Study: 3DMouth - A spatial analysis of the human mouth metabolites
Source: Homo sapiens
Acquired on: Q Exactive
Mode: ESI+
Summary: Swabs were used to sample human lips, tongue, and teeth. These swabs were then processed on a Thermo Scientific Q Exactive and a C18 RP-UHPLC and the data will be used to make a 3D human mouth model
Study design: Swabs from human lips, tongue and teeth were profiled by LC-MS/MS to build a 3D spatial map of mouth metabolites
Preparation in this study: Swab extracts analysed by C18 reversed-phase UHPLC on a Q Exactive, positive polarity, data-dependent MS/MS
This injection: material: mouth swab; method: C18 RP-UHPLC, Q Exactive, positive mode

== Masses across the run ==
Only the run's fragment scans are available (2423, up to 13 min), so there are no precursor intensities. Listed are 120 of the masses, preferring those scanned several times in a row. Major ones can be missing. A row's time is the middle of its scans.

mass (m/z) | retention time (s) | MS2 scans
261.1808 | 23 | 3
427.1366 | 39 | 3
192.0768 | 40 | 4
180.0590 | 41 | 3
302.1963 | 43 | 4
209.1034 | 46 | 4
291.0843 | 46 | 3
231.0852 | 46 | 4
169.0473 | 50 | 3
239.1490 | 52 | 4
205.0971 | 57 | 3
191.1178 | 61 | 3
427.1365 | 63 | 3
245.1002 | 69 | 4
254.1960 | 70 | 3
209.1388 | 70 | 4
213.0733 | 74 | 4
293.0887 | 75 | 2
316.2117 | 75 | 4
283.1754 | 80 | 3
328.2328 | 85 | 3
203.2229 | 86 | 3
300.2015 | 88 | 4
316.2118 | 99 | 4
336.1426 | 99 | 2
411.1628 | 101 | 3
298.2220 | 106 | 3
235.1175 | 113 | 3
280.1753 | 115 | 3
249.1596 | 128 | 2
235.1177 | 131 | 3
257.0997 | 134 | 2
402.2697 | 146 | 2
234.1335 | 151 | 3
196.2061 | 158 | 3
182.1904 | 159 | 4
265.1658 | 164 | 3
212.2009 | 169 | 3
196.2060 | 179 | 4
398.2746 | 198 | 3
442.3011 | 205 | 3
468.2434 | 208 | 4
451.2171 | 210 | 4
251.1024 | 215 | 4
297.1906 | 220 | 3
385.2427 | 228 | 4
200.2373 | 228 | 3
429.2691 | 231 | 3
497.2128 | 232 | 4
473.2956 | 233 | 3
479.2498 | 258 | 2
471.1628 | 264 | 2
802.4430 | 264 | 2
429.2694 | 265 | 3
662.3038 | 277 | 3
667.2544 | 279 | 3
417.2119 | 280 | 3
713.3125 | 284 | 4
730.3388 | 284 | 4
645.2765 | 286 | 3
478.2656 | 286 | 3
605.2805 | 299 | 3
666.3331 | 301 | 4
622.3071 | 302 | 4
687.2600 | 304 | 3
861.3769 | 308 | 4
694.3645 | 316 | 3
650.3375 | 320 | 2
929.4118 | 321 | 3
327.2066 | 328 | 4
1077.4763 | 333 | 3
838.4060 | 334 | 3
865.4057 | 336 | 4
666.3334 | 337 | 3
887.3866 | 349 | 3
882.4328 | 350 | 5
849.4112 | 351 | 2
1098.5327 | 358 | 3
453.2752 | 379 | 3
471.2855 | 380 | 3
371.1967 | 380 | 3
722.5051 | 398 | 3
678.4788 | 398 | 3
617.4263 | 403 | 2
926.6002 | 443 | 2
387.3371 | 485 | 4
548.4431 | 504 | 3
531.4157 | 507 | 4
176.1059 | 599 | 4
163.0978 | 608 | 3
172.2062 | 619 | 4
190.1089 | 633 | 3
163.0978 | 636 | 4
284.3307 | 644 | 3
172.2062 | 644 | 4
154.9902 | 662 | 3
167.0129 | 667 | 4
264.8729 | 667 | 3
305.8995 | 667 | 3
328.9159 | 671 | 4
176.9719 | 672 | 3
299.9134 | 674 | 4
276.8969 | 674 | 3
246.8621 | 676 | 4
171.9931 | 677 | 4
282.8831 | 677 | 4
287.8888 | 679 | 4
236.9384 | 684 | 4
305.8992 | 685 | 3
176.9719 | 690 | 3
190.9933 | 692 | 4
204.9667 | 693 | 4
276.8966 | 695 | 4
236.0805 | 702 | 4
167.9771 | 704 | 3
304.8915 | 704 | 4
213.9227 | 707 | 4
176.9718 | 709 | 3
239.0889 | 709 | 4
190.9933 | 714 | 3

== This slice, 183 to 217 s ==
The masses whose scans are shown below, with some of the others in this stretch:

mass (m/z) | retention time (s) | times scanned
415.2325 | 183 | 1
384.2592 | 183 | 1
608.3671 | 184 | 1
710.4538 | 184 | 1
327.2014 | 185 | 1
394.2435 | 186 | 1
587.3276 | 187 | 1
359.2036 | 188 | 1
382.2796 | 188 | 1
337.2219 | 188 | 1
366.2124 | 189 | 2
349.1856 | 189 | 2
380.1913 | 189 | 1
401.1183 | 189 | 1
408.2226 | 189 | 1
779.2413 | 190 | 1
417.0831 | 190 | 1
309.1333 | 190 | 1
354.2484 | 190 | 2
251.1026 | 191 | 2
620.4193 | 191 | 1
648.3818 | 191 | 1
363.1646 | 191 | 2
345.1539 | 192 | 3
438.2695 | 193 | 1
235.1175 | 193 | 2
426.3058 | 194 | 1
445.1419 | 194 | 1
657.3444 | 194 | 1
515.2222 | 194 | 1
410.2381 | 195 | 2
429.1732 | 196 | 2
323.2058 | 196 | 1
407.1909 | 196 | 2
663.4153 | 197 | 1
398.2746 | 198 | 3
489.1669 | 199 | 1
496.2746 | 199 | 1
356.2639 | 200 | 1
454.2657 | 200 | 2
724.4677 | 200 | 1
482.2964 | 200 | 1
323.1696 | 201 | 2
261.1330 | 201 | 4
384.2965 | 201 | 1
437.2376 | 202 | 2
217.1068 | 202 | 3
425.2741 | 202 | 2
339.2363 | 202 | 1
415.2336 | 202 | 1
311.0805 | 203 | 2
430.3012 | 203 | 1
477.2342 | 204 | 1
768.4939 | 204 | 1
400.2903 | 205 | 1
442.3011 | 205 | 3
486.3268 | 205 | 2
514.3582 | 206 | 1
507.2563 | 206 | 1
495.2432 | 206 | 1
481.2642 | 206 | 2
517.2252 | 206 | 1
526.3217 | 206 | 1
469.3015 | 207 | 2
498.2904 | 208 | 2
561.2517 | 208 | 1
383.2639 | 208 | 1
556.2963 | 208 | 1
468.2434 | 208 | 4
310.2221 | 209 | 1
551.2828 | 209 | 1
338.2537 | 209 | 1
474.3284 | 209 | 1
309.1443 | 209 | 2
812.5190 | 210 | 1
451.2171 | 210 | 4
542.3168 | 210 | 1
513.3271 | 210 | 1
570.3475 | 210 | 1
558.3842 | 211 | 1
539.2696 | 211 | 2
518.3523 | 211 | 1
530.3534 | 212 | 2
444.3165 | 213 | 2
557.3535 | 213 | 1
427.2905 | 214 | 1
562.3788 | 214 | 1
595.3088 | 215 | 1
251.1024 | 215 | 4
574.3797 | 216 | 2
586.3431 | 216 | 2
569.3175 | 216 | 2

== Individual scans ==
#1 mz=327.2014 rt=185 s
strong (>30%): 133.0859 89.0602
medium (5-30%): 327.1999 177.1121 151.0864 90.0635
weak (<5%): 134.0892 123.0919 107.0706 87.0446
[M+H]+ of C14H30O8, probably heptaethylene glycol, OCCOCCOCCOCCOCCOCCOCCO. Confidence 0.84. Class: Organooxygen compounds.
Possible structures for C14H30O8 [M+H]+ (probability): heptaethylene glycol, OCCOCCOCCOCCOCCOCCOCCO, p=0.84; other, p=0.16
Peak assignments: 89.0602: C4H9O2+ (piece *CCOCCO); 177.1121: C8H17O4+ (piece *CCOCCOCCOCCO); 327.1999: precursor

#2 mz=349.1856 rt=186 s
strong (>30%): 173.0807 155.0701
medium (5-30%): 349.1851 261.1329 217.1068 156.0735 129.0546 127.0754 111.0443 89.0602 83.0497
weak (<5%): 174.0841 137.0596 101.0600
Comes out with scan 1, and the two masses fit one molecule, C14H30O8, as [M+H]+ there and [M+Na]+ here. Without that clue: Likely formula C16H28O8 ([M+H]+, ion C16H29O8+). Confidence 0.91.
Peak assignments: 83.0497: C5H7O+; 89.0602: C4H9O2+; 101.0600: C5H9O2+; 111.0443: C6H7O2+; 127.0754: C7H11O2+; 129.0546: C6H9O3+; 261.1329: C12H21O6+; 349.1851: precursor

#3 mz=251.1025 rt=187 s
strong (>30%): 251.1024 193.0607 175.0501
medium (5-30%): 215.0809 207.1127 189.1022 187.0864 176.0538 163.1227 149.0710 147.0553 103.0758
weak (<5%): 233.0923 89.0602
Likely formula C12H14N2O4 ([M+H]+, ion C12H15N2O4+). Confidence 0.97.
Peak assignments: 89.0602: C4H9O2+; 103.0758: C5H11O2+; 147.0553: C8H7N2O+; 149.0710: C8H9N2O+; 163.1227: C10H15N2+; 175.0501: C9H7N2O2+; 187.0864: C11H11N2O+; 189.1022: C11H13N2O+; 193.0607: C9H9N2O3+; 207.1127: C11H15N2O2+; 215.0809: C12H11N2O2+; 233.0923: C12H13N2O3+; 251.1024: precursor

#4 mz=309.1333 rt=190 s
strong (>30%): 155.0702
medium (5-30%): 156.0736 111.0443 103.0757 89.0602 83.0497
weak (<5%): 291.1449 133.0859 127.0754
Tentative composition C16H21O6+. Confidence 0.79.
Peak assignments: 83.0497: C5H7O+; 89.0602: C4H9O2+; 103.0757: C5H11O2+; 111.0443: C6H7O2+; 127.0754: C7H11O2+

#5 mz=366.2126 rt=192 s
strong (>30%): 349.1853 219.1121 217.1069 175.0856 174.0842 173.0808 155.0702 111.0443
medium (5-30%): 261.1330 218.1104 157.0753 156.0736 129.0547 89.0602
Ion formula C16H32NO8+; adduct and structure open. Confidence 1.00.
Peak assignments: 89.0602: C4H9O2+; 111.0443: C6H7O2+; 129.0547: C6H9O3+; 261.1330: C12H21O6+; 349.1853: C16H29O8+

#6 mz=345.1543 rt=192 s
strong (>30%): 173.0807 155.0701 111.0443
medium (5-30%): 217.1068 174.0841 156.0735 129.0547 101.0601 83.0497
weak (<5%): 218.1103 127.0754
Ion formula C16H25O8+; adduct and structure open. Confidence 0.92.
Peak assignments: 83.0497: C5H7O+; 101.0601: C5H9O2+; 111.0443: C6H7O2+; 129.0547: C6H9O3+

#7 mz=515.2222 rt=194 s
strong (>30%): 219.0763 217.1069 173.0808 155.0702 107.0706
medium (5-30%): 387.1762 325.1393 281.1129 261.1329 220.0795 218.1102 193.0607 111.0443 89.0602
Small ions: 107.0706 C4H11O3+, 89.0602 C4H9O2+. Commonly read as 89.0602 (polyethylene glycol unit), though other structures fit. Formula candidates: C23H35N2O11+, score 0.34; C27H35N2O6S+, score 0.21. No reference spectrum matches.

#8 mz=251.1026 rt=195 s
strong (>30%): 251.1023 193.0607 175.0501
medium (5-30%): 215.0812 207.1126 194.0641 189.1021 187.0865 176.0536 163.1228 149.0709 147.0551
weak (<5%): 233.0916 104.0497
Likely formula C12H14N2O4 ([M+H]+, ion C12H15N2O4+). Confidence 0.99.
Peak assignments: 104.0497: C7H6N+; 147.0551: C8H7N2O+; 149.0709: C8H9N2O+; 163.1228: C10H15N2+; 175.0501: C9H7N2O2+; 187.0865: C11H11N2O+; 189.1021: C11H13N2O+; 193.0607: C9H9N2O3+; 207.1126: C11H15N2O2+; 215.0812: C12H11N2O2+; 233.0916: C12H13N2O3+; 251.1023: precursor

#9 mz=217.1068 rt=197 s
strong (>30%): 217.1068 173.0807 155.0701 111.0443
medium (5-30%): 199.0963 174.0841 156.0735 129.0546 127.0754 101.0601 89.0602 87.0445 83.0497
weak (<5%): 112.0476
Ion formula C10H17O5+; adduct and structure open. Possibly formed in the source. Confidence 0.99.
Peak assignments: 83.0497: C5H7O+; 87.0445: C4H7O2+; 89.0602: C4H9O2+; 101.0601: C5H9O2+; 111.0443: C6H7O2+; 127.0754: C7H11O2+; 129.0546: C6H9O3+; 199.0963: C10H15O4+

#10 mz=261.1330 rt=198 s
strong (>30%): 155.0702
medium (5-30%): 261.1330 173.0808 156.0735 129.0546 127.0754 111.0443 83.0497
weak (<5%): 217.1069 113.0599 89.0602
Ion formula C12H21O6+; adduct and structure open. Possibly formed in the source. Confidence 0.91.
Peak assignments: 83.0497: C5H7O+; 89.0602: C4H9O2+; 111.0443: C6H7O2+; 113.0599: C6H9O2+; 127.0754: C7H11O2+; 129.0546: C6H9O3+; 261.1330: precursor

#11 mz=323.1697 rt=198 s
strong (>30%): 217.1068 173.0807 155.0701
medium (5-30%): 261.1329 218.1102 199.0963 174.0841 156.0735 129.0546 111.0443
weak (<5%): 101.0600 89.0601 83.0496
Ion formula C14H27O8+; adduct and structure open. Confidence 0.98. Class: Fatty Acyls.
Peak assignments: 83.0496: C5H7O+; 89.0601: C4H9O2+; 101.0600: C5H9O2+; 111.0443: C6H7O2+; 129.0546: C6H9O3+; 261.1329: C12H21O6+

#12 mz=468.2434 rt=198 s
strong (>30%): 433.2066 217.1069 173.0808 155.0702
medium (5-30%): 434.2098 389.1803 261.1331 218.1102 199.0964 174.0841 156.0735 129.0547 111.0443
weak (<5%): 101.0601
Likely formula C20H34O11 ([M+NH4]+, ion C20H38NO11+). Confidence 0.97. Class: Carboxylic acids and derivatives.
Possible structures for C20H34O11 [M+NH4]+ (probability): O=C(O)CCCCC(=O)OCCOCCOCCOCCOC(=O)CCCCC(=O)O, p=0.07; O=C(CCCCC(=O)OCCOCCOC(=O)CCCCC(=O)OCCO)OCCO (in silico), p=0.05; other, p=0.88
Peak assignments: 101.0601: C5H9O2+; 111.0443: C6H7O2+; 129.0547: C6H9O3+; 199.0964: C10H15O4+; 261.1331: C12H21O6+; 389.1803: C18H29O9+; 433.2066: C20H33O10+

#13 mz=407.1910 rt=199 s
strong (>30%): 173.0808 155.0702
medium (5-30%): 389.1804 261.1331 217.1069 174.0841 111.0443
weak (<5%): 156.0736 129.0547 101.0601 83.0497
Likely formula C18H30O10 ([M+H]+, ion C18H31O10+). Confidence 0.99. Class: Carboxylic acids and derivatives.
Peak assignments: 101.0601: C5H9O2+; 111.0443: C6H7O2+; 261.1331: C12H21O6+; 389.1804: C18H29O9+

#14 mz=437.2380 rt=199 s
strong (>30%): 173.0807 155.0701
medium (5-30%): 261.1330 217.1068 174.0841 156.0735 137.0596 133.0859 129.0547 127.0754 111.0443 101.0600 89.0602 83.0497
Likely formula C20H36O10 ([M+H]+, ion C20H37O10+). Confidence 0.92.
Possible structures for C20H36O10 [M+H]+ (probability): O=C1CCCCC(=O)OCCOCCOCCOCCOCCOCCOCCO1 (in silico), p=0.14; other, p=0.86
Peak assignments: 83.0497: C5H7O+; 89.0602: C4H9O2+; 101.0600: C5H9O2+; 111.0443: C6H7O2+; 127.0754: C7H11O2+; 129.0547: C6H9O3+; 137.0596: C8H9O2+; 261.1330: C12H21O6+

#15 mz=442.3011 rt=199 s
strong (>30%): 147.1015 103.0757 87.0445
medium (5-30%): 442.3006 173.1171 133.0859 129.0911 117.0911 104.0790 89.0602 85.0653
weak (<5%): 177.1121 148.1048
Likely formula C20H40O9 ([M+NH4]+, ion C20H44NO9+). Confidence 0.92.
Possible structures for C20H40O9 [M+NH4]+ (probability): C=CCOCCOCCOCCOCCOCCOCCOCCOCCOC, p=0.44; COCCOCCOCCOCCOCCOCCOCCC(=O)OC(C)(C)C, p=0.04; C=C(C)OCCOCCOCCOCCOCCOCCOCCOCCOC (in silico), p=0.03; other, p=0.49
Peak assignments: 85.0653: C5H9O+; 87.0445: C4H7O2+; 89.0602: C4H9O2+; 103.0757: C5H11O2+; 117.0911: C6H13O2+; 129.0911: C7H13O2+; 147.1015: C7H15O3+; 173.1171: C9H17O3+; 177.1121: C8H17O4+; 442.3006: precursor

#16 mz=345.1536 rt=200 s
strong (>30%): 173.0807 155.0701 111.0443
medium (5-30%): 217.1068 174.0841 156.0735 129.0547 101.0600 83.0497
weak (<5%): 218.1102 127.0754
Ion formula C16H25O8+; adduct and structure open. Confidence 0.92.
Peak assignments: 83.0497: C5H7O+; 101.0600: C5H9O2+; 111.0443: C6H7O2+; 129.0547: C6H9O3+

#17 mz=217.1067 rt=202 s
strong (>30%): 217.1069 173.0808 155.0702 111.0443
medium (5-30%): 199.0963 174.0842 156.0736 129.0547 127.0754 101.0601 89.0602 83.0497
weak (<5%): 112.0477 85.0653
Ion formula C10H17O5+; adduct and structure open. Possibly formed in the source. Confidence 0.99.
Peak assignments: 83.0497: C5H7O+; 89.0602: C4H9O2+; 101.0601: C5H9O2+; 111.0443: C6H7O2+; 127.0754: C7H11O2+; 129.0547: C6H9O3+; 199.0963: C10H15O4+

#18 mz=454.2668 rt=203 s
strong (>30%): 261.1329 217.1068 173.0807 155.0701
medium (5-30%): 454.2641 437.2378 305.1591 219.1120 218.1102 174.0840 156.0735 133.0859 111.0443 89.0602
Comes out with scan 14, and the two masses fit one molecule, C20H36O10, as [M+H]+ there and [M+NH4]+ here. The ion is then C20H40NO10+.
Possible structures for C20H36O10 [M+NH4]+ (probability): O=C1CCCCC(=O)OCCOCCOCCOCCOCCOCCOCCO1 (in silico), p=0.15; other, p=0.85
Peak assignments: 89.0602: C4H9O2+; 111.0443: C6H7O2+; 261.1329: C12H21O6+; 305.1591: C14H25O7+; 437.2378: C20H37O10+; 454.2641: precursor

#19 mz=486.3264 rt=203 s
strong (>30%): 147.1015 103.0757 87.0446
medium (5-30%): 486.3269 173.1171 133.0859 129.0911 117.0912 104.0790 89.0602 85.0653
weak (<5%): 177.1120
[M+NH4]+ of C22H44O10; best candidate, uncertain: C=CCOCCOCCOCCOCCOCCOCCOCCOCCOCCOC. Confidence 0.61.
Possible structures for C22H44O10 [M+NH4]+ (probability): C=CCOCCOCCOCCOCCOCCOCCOCCOCCOCCOC, p=0.61; other, p=0.39
Peak assignments: 85.0653: C5H9O+; 87.0446: C4H7O2+; 89.0602: C4H9O2+; 103.0757: C5H11O2+; 117.0912: C6H13O2+; 129.0911: C7H13O2+; 147.1015: C7H15O3+; 173.1171: C9H17O3+; 177.1120: C8H17O4+; 486.3269: precursor

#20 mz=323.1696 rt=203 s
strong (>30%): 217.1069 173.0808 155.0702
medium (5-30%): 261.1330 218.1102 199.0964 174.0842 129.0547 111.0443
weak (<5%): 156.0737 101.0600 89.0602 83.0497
Ion formula C14H27O8+; adduct and structure open. Confidence 0.98.
Peak assignments: 89.0602: C4H9O2+; 101.0600: C5H9O2+; 111.0443: C6H7O2+; 129.0547: C6H9O3+; 261.1330: C12H21O6+

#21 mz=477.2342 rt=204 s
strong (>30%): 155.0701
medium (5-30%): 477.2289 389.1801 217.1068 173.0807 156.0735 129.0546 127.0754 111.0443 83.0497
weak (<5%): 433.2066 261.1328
Likely formula C22H36O11 ([M+H]+, ion C22H37O11+). Confidence 0.79.
Possible structures for C22H36O11 [M+H]+ (probability): O=C1CCCCC(=O)OCCOCCOC(=O)CCCCC(=O)OCCOCCOCCO1 (in silico), p=0.20; other, p=0.80
Peak assignments: 83.0497: C5H7O+; 111.0443: C6H7O2+; 127.0754: C7H11O2+; 129.0546: C6H9O3+; 261.1328: C12H21O6+; 389.1801: C18H29O9+; 477.2289: precursor

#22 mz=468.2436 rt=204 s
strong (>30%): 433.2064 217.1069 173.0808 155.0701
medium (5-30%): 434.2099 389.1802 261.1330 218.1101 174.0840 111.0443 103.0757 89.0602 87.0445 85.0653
Likely formula C20H34O11 ([M+NH4]+, ion C20H38NO11+). Confidence 0.97.
Possible structures for C20H34O11 [M+NH4]+ (probability): O=C(O)CCCCC(=O)OCCOCCOCCOCCOC(=O)CCCCC(=O)O, p=0.07; O=C(CCCCC(=O)OCCOCCOC(=O)CCCCC(=O)OCCO)OCCO (in silico), p=0.05; other, p=0.88
Peak assignments: 85.0653: C5H9O+; 87.0445: C4H7O2+; 89.0602: C4H9O2+; 103.0757: C5H11O2+; 111.0443: C6H7O2+; 261.1330: C12H21O6+; 389.1802: C18H29O9+; 433.2064: C20H33O10+

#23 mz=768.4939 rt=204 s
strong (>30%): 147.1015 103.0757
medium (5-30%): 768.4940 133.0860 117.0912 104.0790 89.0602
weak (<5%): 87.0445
[M+NH4]+ of C34H70O17; best candidate, uncertain: COCCOCCOCCOCCOCCOCCOCCOCCOCCOCCOCCOCCOCCOCCOCCOCCOC. Confidence 0.64. Class: Organooxygen compounds.
Possible structures for C34H70O17 [M+NH4]+ (probability): COCCOCCOCCOCCOCCOCCOCCOCCOCCOCCOCCOCCOCCOCCOCCOCCOC, p=0.64; other, p=0.36
Peak assignments: 89.0602: C4H9O2+; 103.0757: C5H11O2+; 117.0912: C6H13O2+; 147.1015: C7H15O3+; 768.4940: precursor

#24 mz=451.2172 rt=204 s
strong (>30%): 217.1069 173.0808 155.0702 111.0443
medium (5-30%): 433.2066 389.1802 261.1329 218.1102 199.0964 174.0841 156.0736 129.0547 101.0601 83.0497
Comes out with scan 12, and the two masses fit one molecule, C20H34O11, as [M+NH4]+ there and [M+H]+ here. The ion is then C20H35O11+.
Possible structures for C20H34O11 [M+H]+ (probability): O=C(O)CCCCC(=O)OCCOCCOC(=O)CCCCC(=O)OCCOCCO (in silico), p=0.08; O=C(CCCCC(=O)OCCOCCOC(=O)CCCCC(=O)OCCO)OCCO (in silico), p=0.06; other, p=0.86
Peak assignments: 83.0497: C5H7O+; 101.0601: C5H9O2+; 111.0443: C6H7O2+; 129.0547: C6H9O3+; 199.0964: C10H15O4+; 261.1329: C12H21O6+; 389.1802: C18H29O9+; 433.2066: C20H33O10+

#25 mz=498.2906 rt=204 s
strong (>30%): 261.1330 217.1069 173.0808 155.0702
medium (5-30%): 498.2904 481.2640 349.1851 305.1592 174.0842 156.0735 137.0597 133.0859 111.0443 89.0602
Likely formula C22H40O11 ([M+NH4]+, ion C22H44NO11+). Confidence 0.92. Class: Carboxylic acids and derivatives.
Peak assignments: 89.0602: C4H9O2+; 111.0443: C6H7O2+; 137.0597: C8H9O2+; 261.1330: C12H21O6+; 305.1592: C14H25O7+; 349.1851: C16H29O8+; 481.2640: C22H41O11+; 498.2904: precursor

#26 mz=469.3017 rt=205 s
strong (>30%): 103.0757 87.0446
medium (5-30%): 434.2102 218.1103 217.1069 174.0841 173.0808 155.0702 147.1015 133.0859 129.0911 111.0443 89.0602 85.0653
Elutes with scan 19, and together they fit one molecule, C22H44O10, as [M+NH4]+ there and [M+H]+ here. So this ion is probably C22H45O10+.
Peak assignments: 85.0653: C5H9O+; 87.0446: C4H7O2+; 89.0602: C4H9O2+; 103.0757: C5H11O2+; 111.0443: C6H7O2+; 129.0911: C7H13O2+; 147.1015: C7H15O3+

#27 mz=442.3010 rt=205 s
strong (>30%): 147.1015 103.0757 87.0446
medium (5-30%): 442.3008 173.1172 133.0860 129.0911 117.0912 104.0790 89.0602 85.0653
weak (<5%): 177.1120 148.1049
Likely formula C20H40O9 ([M+NH4]+, ion C20H44NO9+). Confidence 0.92.
Possible structures for C20H40O9 [M+NH4]+ (probability): C=CCOCCOCCOCCOCCOCCOCCOCCOCCOC, p=0.44; COCCOCCOCCOCCOCCOCCOCCC(=O)OC(C)(C)C, p=0.04; C=C(C)OCCOCCOCCOCCOCCOCCOCCOCCOC (in silico), p=0.03; other, p=0.49
Peak assignments: 85.0653: C5H9O+; 87.0446: C4H7O2+; 89.0602: C4H9O2+; 103.0757: C5H11O2+; 117.0912: C6H13O2+; 129.0911: C7H13O2+; 147.1015: C7H15O3+; 173.1172: C9H17O3+; 177.1120: C8H17O4+; 442.3008: precursor

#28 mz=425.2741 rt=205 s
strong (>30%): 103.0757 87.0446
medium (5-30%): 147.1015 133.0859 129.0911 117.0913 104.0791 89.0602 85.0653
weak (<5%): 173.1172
Appears at about the same time as scan 15, and the two masses fit one molecule, C20H40O9, as [M+NH4]+ there and [M+H]+ here. The ion is then C20H41O9+.
Possible structures for C20H40O9 [M+H]+ (probability): C=CCOCCOCCOCCOCCOCCOCCOCCOCCOC, p=0.47; C=C(C)OCCOCCOCCOCCOCCOCCOCCOCCOC (in silico), p=0.03; other, p=0.50
Peak assignments: 85.0653: C5H9O+; 87.0446: C4H7O2+; 89.0602: C4H9O2+; 103.0757: C5H11O2+; 117.0913: C6H13O2+; 129.0911: C7H13O2+; 147.1015: C7H15O3+; 173.1172: C9H17O3+

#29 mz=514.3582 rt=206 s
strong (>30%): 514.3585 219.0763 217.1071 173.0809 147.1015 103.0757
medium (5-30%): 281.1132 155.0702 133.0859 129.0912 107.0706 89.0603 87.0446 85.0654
Small ions: 107.0706 C4H11O3+, 89.0603 C4H9O2+, 87.0446 C4H7O2+. Commonly read as 89.0603 (polyethylene glycol unit), though other structures fit. No formula scored well. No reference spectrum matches.

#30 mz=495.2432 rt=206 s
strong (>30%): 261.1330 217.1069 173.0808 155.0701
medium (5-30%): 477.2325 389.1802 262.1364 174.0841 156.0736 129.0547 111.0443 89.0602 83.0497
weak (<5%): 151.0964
Tentative composition C22H39O12+. Another ion of the same compound would help confirm this. Confidence 0.74.
Peak assignments: 83.0497: C5H7O+; 89.0602: C4H9O2+; 111.0443: C6H7O2+; 129.0547: C6H9O3+; 151.0964: C6H15O4+; 261.1330: C12H21O6+; 389.1802: C18H29O9+; 477.2325: C22H37O11+

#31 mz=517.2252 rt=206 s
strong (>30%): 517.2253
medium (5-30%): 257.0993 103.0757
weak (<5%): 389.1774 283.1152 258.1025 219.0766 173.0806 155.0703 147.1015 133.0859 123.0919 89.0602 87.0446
Small ions: 123.0919 C7H11N2+, 89.0602 C4H9O2+, 87.0446 C4H7O2+. Commonly read as 89.0602 (polyethylene glycol unit), though other structures fit. No formula scored well. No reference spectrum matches.

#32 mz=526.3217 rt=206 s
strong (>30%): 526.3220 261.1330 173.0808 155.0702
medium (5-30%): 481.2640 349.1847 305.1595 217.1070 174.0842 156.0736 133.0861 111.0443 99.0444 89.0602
Tentative composition C24H48NO11+. Confidence 0.53.
Peak assignments: 89.0602: C4H9O2+; 99.0444: C5H7O2+; 111.0443: C6H7O2+; 261.1330: C12H21O6+; 305.1595: C14H25O7+; 349.1847: C16H29O8+; 481.2640: C22H41O11+; 526.3220: precursor

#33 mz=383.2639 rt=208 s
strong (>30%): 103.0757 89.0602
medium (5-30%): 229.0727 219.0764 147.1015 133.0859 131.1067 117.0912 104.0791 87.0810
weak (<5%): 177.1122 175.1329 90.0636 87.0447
[M+H]+ of C18H38O8; best candidate, uncertain: CCCOCCOCCOCCOCCOCCOCCOCCOC. Confidence 0.52. Class: Organooxygen compounds.
Possible structures for C18H38O8 [M+H]+ (probability): CCCOCCOCCOCCOCCOCCOCCOCCOC, p=0.52; COCCOCCOCCOCCOCCOCCOCCOC(C)C, p=0.13; other, p=0.35
Peak assignments: 87.0810: C5H11O+; 89.0602: C4H9O2+; 103.0757: C5H11O2+; 117.0912: C6H13O2+; 131.1067: C7H15O2+; 147.1015: C7H15O3+; 175.1329: C9H19O3+

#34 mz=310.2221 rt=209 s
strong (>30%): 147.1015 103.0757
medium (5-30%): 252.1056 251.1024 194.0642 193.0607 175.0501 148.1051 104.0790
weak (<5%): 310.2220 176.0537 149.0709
Formula candidates: C14H32NO6+, score 0.09. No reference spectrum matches.

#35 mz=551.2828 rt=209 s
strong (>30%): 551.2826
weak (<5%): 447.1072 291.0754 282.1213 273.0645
Ion formula C24H48KO11+; adduct and structure open. Another ion of the same compound would help confirm this.

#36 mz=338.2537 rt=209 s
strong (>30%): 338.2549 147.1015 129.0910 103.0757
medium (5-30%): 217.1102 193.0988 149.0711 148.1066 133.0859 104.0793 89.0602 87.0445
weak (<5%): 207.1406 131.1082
Tentative composition C16H36NO6+. Confidence 0.57.
Peak assignments: 87.0445: C4H7O2+; 89.0602: C4H9O2+; 103.0757: C5H11O2+; 129.0910: C7H13O2+; 131.1082: C7H15O2+; 147.1015: C7H15O3+; 338.2549: precursor

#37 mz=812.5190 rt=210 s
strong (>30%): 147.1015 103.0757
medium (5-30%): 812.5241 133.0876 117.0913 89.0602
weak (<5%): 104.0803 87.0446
[M+NH4]+ of C36H74O18; best candidate, uncertain: COCCOCCOCCOCCOCCOCCOCCOCCOCCOCCOCCOCCOCCOCCOCCOCCOCCOC. Confidence 0.58.
Possible structures for C36H74O18 [M+NH4]+ (probability): COCCOCCOCCOCCOCCOCCOCCOCCOCCOCCOCCOCCOCCOCCOCCOCCOCCOC, p=0.58; COCCOCCOCCOCCOCCOCC(COCCOCCOCCOCCOCCOC)OCCOCCOCCOCCOCCOC, p=0.05; other, p=0.37
Peak assignments: 87.0446: C4H7O2+; 89.0602: C4H9O2+; 103.0757: C5H11O2+; 117.0913: C6H13O2+; 147.1015: C7H15O3+; 812.5241: precursor

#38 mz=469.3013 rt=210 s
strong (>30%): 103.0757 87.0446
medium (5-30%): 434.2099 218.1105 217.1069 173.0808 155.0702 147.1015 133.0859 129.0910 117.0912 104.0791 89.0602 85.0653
Elutes with scan 19, and the two masses fit one molecule, C22H44O10, as [M+NH4]+ there and [M+H]+ here. That would make the ion C22H45O10+.
Peak assignments: 85.0653: C5H9O+; 87.0446: C4H7O2+; 89.0602: C4H9O2+; 103.0757: C5H11O2+; 117.0912: C6H13O2+; 129.0910: C7H13O2+; 147.1015: C7H15O3+

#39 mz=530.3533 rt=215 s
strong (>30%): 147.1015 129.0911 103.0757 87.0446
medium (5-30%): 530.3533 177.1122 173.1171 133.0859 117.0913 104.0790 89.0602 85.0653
[M+NH4]+ of C24H48O11; best candidate, uncertain: C=CCOCCOCCOCCOCCOCCOCCOCCOCCOCCOCCOC. Confidence 0.53.
Possible structures for C24H48O11 [M+NH4]+ (probability): C=CCOCCOCCOCCOCCOCCOCCOCCOCCOCCOCCOC, p=0.53; C=COCCCOCCOCCOCCOCCOCCOCCOCCOCCOCCOC, p=0.03; other, p=0.44
Peak assignments: 85.0653: C5H9O+; 87.0446: C4H7O2+; 89.0602: C4H9O2+; 103.0757: C5H11O2+; 117.0913: C6H13O2+; 129.0911: C7H13O2+; 147.1015: C7H15O3+; 173.1171: C9H17O3+; 177.1122: C8H17O4+; 530.3533: precursor

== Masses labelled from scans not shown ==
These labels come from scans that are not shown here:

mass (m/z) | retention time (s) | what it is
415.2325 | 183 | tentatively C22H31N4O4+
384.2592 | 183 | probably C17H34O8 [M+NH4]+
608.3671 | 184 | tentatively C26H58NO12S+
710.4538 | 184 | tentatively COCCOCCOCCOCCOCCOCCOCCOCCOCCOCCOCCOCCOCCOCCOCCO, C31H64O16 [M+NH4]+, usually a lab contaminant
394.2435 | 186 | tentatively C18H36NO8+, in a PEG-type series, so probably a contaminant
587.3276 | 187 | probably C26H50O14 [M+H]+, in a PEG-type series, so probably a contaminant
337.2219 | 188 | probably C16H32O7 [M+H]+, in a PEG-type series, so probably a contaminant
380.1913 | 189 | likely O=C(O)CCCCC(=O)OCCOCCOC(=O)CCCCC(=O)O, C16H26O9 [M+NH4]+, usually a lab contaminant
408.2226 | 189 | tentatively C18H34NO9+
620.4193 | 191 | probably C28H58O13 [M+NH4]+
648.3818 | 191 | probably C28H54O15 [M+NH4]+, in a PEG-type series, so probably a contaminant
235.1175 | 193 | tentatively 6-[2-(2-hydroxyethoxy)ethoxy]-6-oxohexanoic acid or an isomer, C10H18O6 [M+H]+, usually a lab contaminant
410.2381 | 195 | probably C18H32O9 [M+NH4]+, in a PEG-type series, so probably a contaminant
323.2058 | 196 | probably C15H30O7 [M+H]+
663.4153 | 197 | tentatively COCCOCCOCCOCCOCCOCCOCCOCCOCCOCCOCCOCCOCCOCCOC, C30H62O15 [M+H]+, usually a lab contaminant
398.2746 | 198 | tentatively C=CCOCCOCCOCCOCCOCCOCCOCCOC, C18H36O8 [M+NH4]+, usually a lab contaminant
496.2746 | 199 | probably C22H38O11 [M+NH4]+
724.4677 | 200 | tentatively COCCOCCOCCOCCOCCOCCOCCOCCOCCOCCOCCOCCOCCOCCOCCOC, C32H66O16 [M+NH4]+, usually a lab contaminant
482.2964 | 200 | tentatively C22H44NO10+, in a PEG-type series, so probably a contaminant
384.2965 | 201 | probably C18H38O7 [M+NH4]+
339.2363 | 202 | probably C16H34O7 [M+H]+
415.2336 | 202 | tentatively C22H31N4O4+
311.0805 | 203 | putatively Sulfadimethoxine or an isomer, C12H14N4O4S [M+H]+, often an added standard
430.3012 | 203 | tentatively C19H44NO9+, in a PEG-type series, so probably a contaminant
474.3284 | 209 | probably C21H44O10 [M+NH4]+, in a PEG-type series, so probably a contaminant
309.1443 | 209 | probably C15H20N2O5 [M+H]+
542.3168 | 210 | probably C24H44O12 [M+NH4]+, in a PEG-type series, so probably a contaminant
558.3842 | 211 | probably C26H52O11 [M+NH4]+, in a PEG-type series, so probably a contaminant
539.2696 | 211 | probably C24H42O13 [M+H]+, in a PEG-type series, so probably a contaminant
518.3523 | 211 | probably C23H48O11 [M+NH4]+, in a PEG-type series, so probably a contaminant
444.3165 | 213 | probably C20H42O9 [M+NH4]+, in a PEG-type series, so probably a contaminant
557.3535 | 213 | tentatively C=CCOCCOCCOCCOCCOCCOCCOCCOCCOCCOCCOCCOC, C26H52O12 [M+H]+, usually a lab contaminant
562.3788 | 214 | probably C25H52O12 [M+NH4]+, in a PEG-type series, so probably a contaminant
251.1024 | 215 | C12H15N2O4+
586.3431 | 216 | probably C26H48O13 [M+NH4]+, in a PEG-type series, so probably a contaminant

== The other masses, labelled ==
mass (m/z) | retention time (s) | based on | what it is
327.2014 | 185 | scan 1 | likely heptaethylene glycol, C14H30O8 [M+H]+, usually a lab contaminant
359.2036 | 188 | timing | probably [M+Na]+ of the molecule that gives 337.2219 (C16H32O7), in a PEG-type series, so probably a contaminant
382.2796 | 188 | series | likely a PEG-type polymer or detergent, in a series with steps of C2H4O
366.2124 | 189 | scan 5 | C16H32NO8+, in a PEG-type series, so probably a contaminant
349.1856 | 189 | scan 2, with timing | probably C16H28O8 [M+H]+, though it may just be [M+Na]+ of the molecule that gives 327.2014 (likely heptaethylene glycol), usually a lab contaminant
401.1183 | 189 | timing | probably [M+K]+ of the molecule that gives 380.1913 (likely O=C(O)CCCCC(=O)OCCOCCOC(=O)CCCCC(=O)O), usually a lab contaminant
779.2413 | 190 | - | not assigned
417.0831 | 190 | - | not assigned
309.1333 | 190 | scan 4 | tentatively C16H21O6+
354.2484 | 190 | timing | probably [M+NH4]+ of the molecule that gives 337.2219 (C16H32O7), in a PEG-type series, so probably a contaminant
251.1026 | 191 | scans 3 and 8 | probably C12H14N2O4 [M+H]+
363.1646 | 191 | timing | probably [M+H]+ of the molecule that gives 380.1913 (likely O=C(O)CCCCC(=O)OCCOCCOC(=O)CCCCC(=O)O), usually a lab contaminant
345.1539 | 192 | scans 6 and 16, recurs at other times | C16H25O8+ (perhaps background, or a peak's tail)
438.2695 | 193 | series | likely a PEG-type polymer or detergent, in a series with steps of C2H4O
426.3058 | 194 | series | likely a PEG-type polymer or detergent, in a series with steps of C2H4O
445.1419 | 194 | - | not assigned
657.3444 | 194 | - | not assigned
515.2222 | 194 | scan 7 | not assigned
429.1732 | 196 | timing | probably [M+Na]+ of the molecule that gives 407.1909 (C18H30O10), in a PEG-type series, so probably a contaminant
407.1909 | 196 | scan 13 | probably C18H30O10 [M+H]+, in a PEG-type series, so probably a contaminant
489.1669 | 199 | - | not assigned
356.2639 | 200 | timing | probably [M+NH4]+ of the molecule that gives 339.2363 (C16H34O7)
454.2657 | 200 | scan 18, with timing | probably [M+NH4]+ of the molecule that gives 437.2376 (C20H36O10), in a PEG-type series, so probably a contaminant
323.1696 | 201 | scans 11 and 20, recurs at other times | C14H27O8+ (perhaps background, or a peak's tail)
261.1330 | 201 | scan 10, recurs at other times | probably C12H21O6+ (perhaps background, or a peak's tail)
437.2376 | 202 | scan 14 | probably C20H36O10 [M+H]+, in a PEG-type series, so probably a contaminant
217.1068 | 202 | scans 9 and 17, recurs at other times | C10H17O5+ (perhaps background, or a peak's tail)
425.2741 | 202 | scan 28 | probably C20H40O9 [M+H]+, in a PEG-type series, so probably a contaminant
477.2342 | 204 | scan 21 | probably C22H36O11 [M+H]+
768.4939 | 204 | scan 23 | tentatively COCCOCCOCCOCCOCCOCCOCCOCCOCCOCCOCCOCCOCCOCCOCCOCCOC, C34H70O17 [M+NH4]+, usually a lab contaminant
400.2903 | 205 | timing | probably [M+NH4]+ of the molecule that gives 383.2639 (tentatively CCCOCCOCCOCCOCCOCCOCCOCCOC), usually a lab contaminant
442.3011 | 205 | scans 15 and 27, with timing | probably [M+NH4]+ of the molecule that gives 425.2741 (C20H40O9), in a PEG-type series, so probably a contaminant
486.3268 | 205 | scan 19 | tentatively C=CCOCCOCCOCCOCCOCCOCCOCCOCCOCCOC, C22H44O10 [M+NH4]+, usually a lab contaminant
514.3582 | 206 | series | likely a PEG-type polymer or detergent, in a series with steps of C2H4O
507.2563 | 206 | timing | probably [M+K]+ of the molecule that gives 486.3268 (tentatively C=CCOCCOCCOCCOCCOCCOCCOCCOCCOCCOC), usually a lab contaminant
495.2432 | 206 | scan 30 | tentatively C22H39O12+, in a PEG-type series, so probably a contaminant
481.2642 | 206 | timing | probably [M+H]+ of the molecule that gives 498.2904 (C22H40O11), in a PEG-type series, so probably a contaminant
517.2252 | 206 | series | likely a PEG-type polymer or detergent, in a series with steps of C2H4O
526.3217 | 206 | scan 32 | tentatively C24H48NO11+, in a PEG-type series, so probably a contaminant
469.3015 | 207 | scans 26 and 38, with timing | probably [M+H]+ of the molecule that gives 486.3268 (tentatively C=CCOCCOCCOCCOCCOCCOCCOCCOCCOCCOC), usually a lab contaminant
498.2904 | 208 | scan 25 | probably C22H40O11 [M+NH4]+, in a PEG-type series, so probably a contaminant
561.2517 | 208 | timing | probably [M+Na]+ of the molecule that gives 539.2696 (C24H42O13), in a PEG-type series, so probably a contaminant
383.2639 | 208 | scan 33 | tentatively CCCOCCOCCOCCOCCOCCOCCOCCOC, C18H38O8 [M+H]+, usually a lab contaminant
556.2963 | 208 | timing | probably [M+NH4]+ of the molecule that gives 539.2696 (C24H42O13), in a PEG-type series, so probably a contaminant
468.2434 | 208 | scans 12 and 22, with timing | probably [M+NH4]+ of the molecule that gives 451.2171 (C20H34O11), in a PEG-type series, so probably a contaminant
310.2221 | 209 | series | likely a PEG-type polymer or detergent, in a series with steps of C2H4O
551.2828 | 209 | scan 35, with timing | probably [M+K]+ of the molecule that gives 530.3534 (tentatively C=CCOCCOCCOCCOCCOCCOCCOCCOCCOCCOCCOC), usually a lab contaminant
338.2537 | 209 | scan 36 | tentatively C16H36NO6+, in a PEG-type series, so probably a contaminant
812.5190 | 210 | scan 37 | tentatively COCCOCCOCCOCCOCCOCCOCCOCCOCCOCCOCCOCCOCCOCCOCCOCCOCCOC, C36H74O18 [M+NH4]+, usually a lab contaminant
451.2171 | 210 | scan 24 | probably C20H34O11 [M+H]+, in a PEG-type series, so probably a contaminant
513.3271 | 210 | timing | probably [M+H]+ of the molecule that gives 530.3534 (tentatively C=CCOCCOCCOCCOCCOCCOCCOCCOCCOCCOCCOC), usually a lab contaminant
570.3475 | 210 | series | likely a PEG-type polymer or detergent, in a series with steps of C2H4O
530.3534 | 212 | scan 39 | tentatively C=CCOCCOCCOCCOCCOCCOCCOCCOCCOCCOCCOC, C24H48O11 [M+NH4]+, usually a lab contaminant
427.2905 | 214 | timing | probably [M+H]+ of the molecule that gives 444.3165 (C20H42O9), in a PEG-type series, so probably a contaminant
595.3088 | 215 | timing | probably [M+K]+ of the molecule that gives 557.3535 (tentatively C=CCOCCOCCOCCOCCOCCOCCOCCOCCOCCOCCOCCOC), usually a lab contaminant
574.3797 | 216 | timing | probably [M+NH4]+ of the molecule that gives 557.3535 (tentatively C=CCOCCOCCOCCOCCOCCOCCOCCOCCOCCOCCOCCOC), usually a lab contaminant
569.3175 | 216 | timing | probably [M+H]+ of the molecule that gives 586.3431 (C26H48O13), in a PEG-type series, so probably a contaminant

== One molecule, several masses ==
- At 188 s, 3 masses probably come from one molecule, C16H32O7, in a PEG-type series, so probably a contaminant: 337.2219 [M+H]+, 359.2036 [M+Na]+ and 354.2484 [M+NH4]+.
- At 189 s, 3 masses probably come from one molecule, likely O=C(O)CCCCC(=O)OCCOCCOC(=O)CCCCC(=O)O (C16H26O9), usually a lab contaminant: 380.1913 [M+NH4]+, 363.1646 [M+H]+ and 401.1183 [M+K]+.
- At 196 s, 2 masses probably come from one molecule, C18H30O10, in a PEG-type series, so probably a contaminant: 407.1909 [M+H]+ and 429.1732 [M+Na]+.
- At 202 s, 2 masses probably come from one molecule, C20H36O10, in a PEG-type series, so probably a contaminant: 437.2376 [M+H]+ and 454.2657 [M+NH4]+.
- At 202 s, 2 masses probably come from one molecule, C20H40O9, in a PEG-type series, so probably a contaminant: 425.2741 [M+H]+ and 442.3011 [M+NH4]+.
- At 202 s, 2 masses probably come from one molecule, C16H34O7: 339.2363 [M+H]+ and 356.2639 [M+NH4]+.
- At 205 s, 3 masses probably come from one molecule, tentatively C=CCOCCOCCOCCOCCOCCOCCOCCOCCOCCOC (C22H44O10), usually a lab contaminant: 486.3268 [M+NH4]+, 469.3015 [M+H]+ and 507.2563 [M+K]+.
- At 208 s, 2 masses probably come from one molecule, C22H40O11, in a PEG-type series, so probably a contaminant: 498.2904 [M+NH4]+ and 481.2642 [M+H]+.
- At 208 s, 2 masses probably come from one molecule, tentatively CCCOCCOCCOCCOCCOCCOCCOCCOC (C18H38O8), usually a lab contaminant: 383.2639 [M+H]+ and 400.2903 [M+NH4]+.
- At 210 s, 2 masses probably come from one molecule, C20H34O11, in a PEG-type series, so probably a contaminant: 451.2171 [M+H]+ and 468.2434 [M+NH4]+.
- At 211 s, 3 masses probably come from one molecule, C24H42O13, in a PEG-type series, so probably a contaminant: 539.2696 [M+H]+, 561.2517 [M+Na]+ and 556.2963 [M+NH4]+.
- At 212 s, 3 masses probably come from one molecule, tentatively C=CCOCCOCCOCCOCCOCCOCCOCCOCCOCCOCCOC (C24H48O11), usually a lab contaminant: 530.3534 [M+NH4]+, 513.3271 [M+H]+ and 551.2828 [M+K]+.
- At 213 s, 2 masses probably come from one molecule, C20H42O9, in a PEG-type series, so probably a contaminant: 444.3165 [M+NH4]+ and 427.2905 [M+H]+.
- At 213 s, 3 masses probably come from one molecule, tentatively C=CCOCCOCCOCCOCCOCCOCCOCCOCCOCCOCCOCCOC (C26H52O12), usually a lab contaminant: 557.3535 [M+H]+, 574.3797 [M+NH4]+ and 595.3088 [M+K]+.
- At 216 s, 2 masses probably come from one molecule, C26H48O13, in a PEG-type series, so probably a contaminant: 586.3431 [M+NH4]+ and 569.3175 [M+H]+.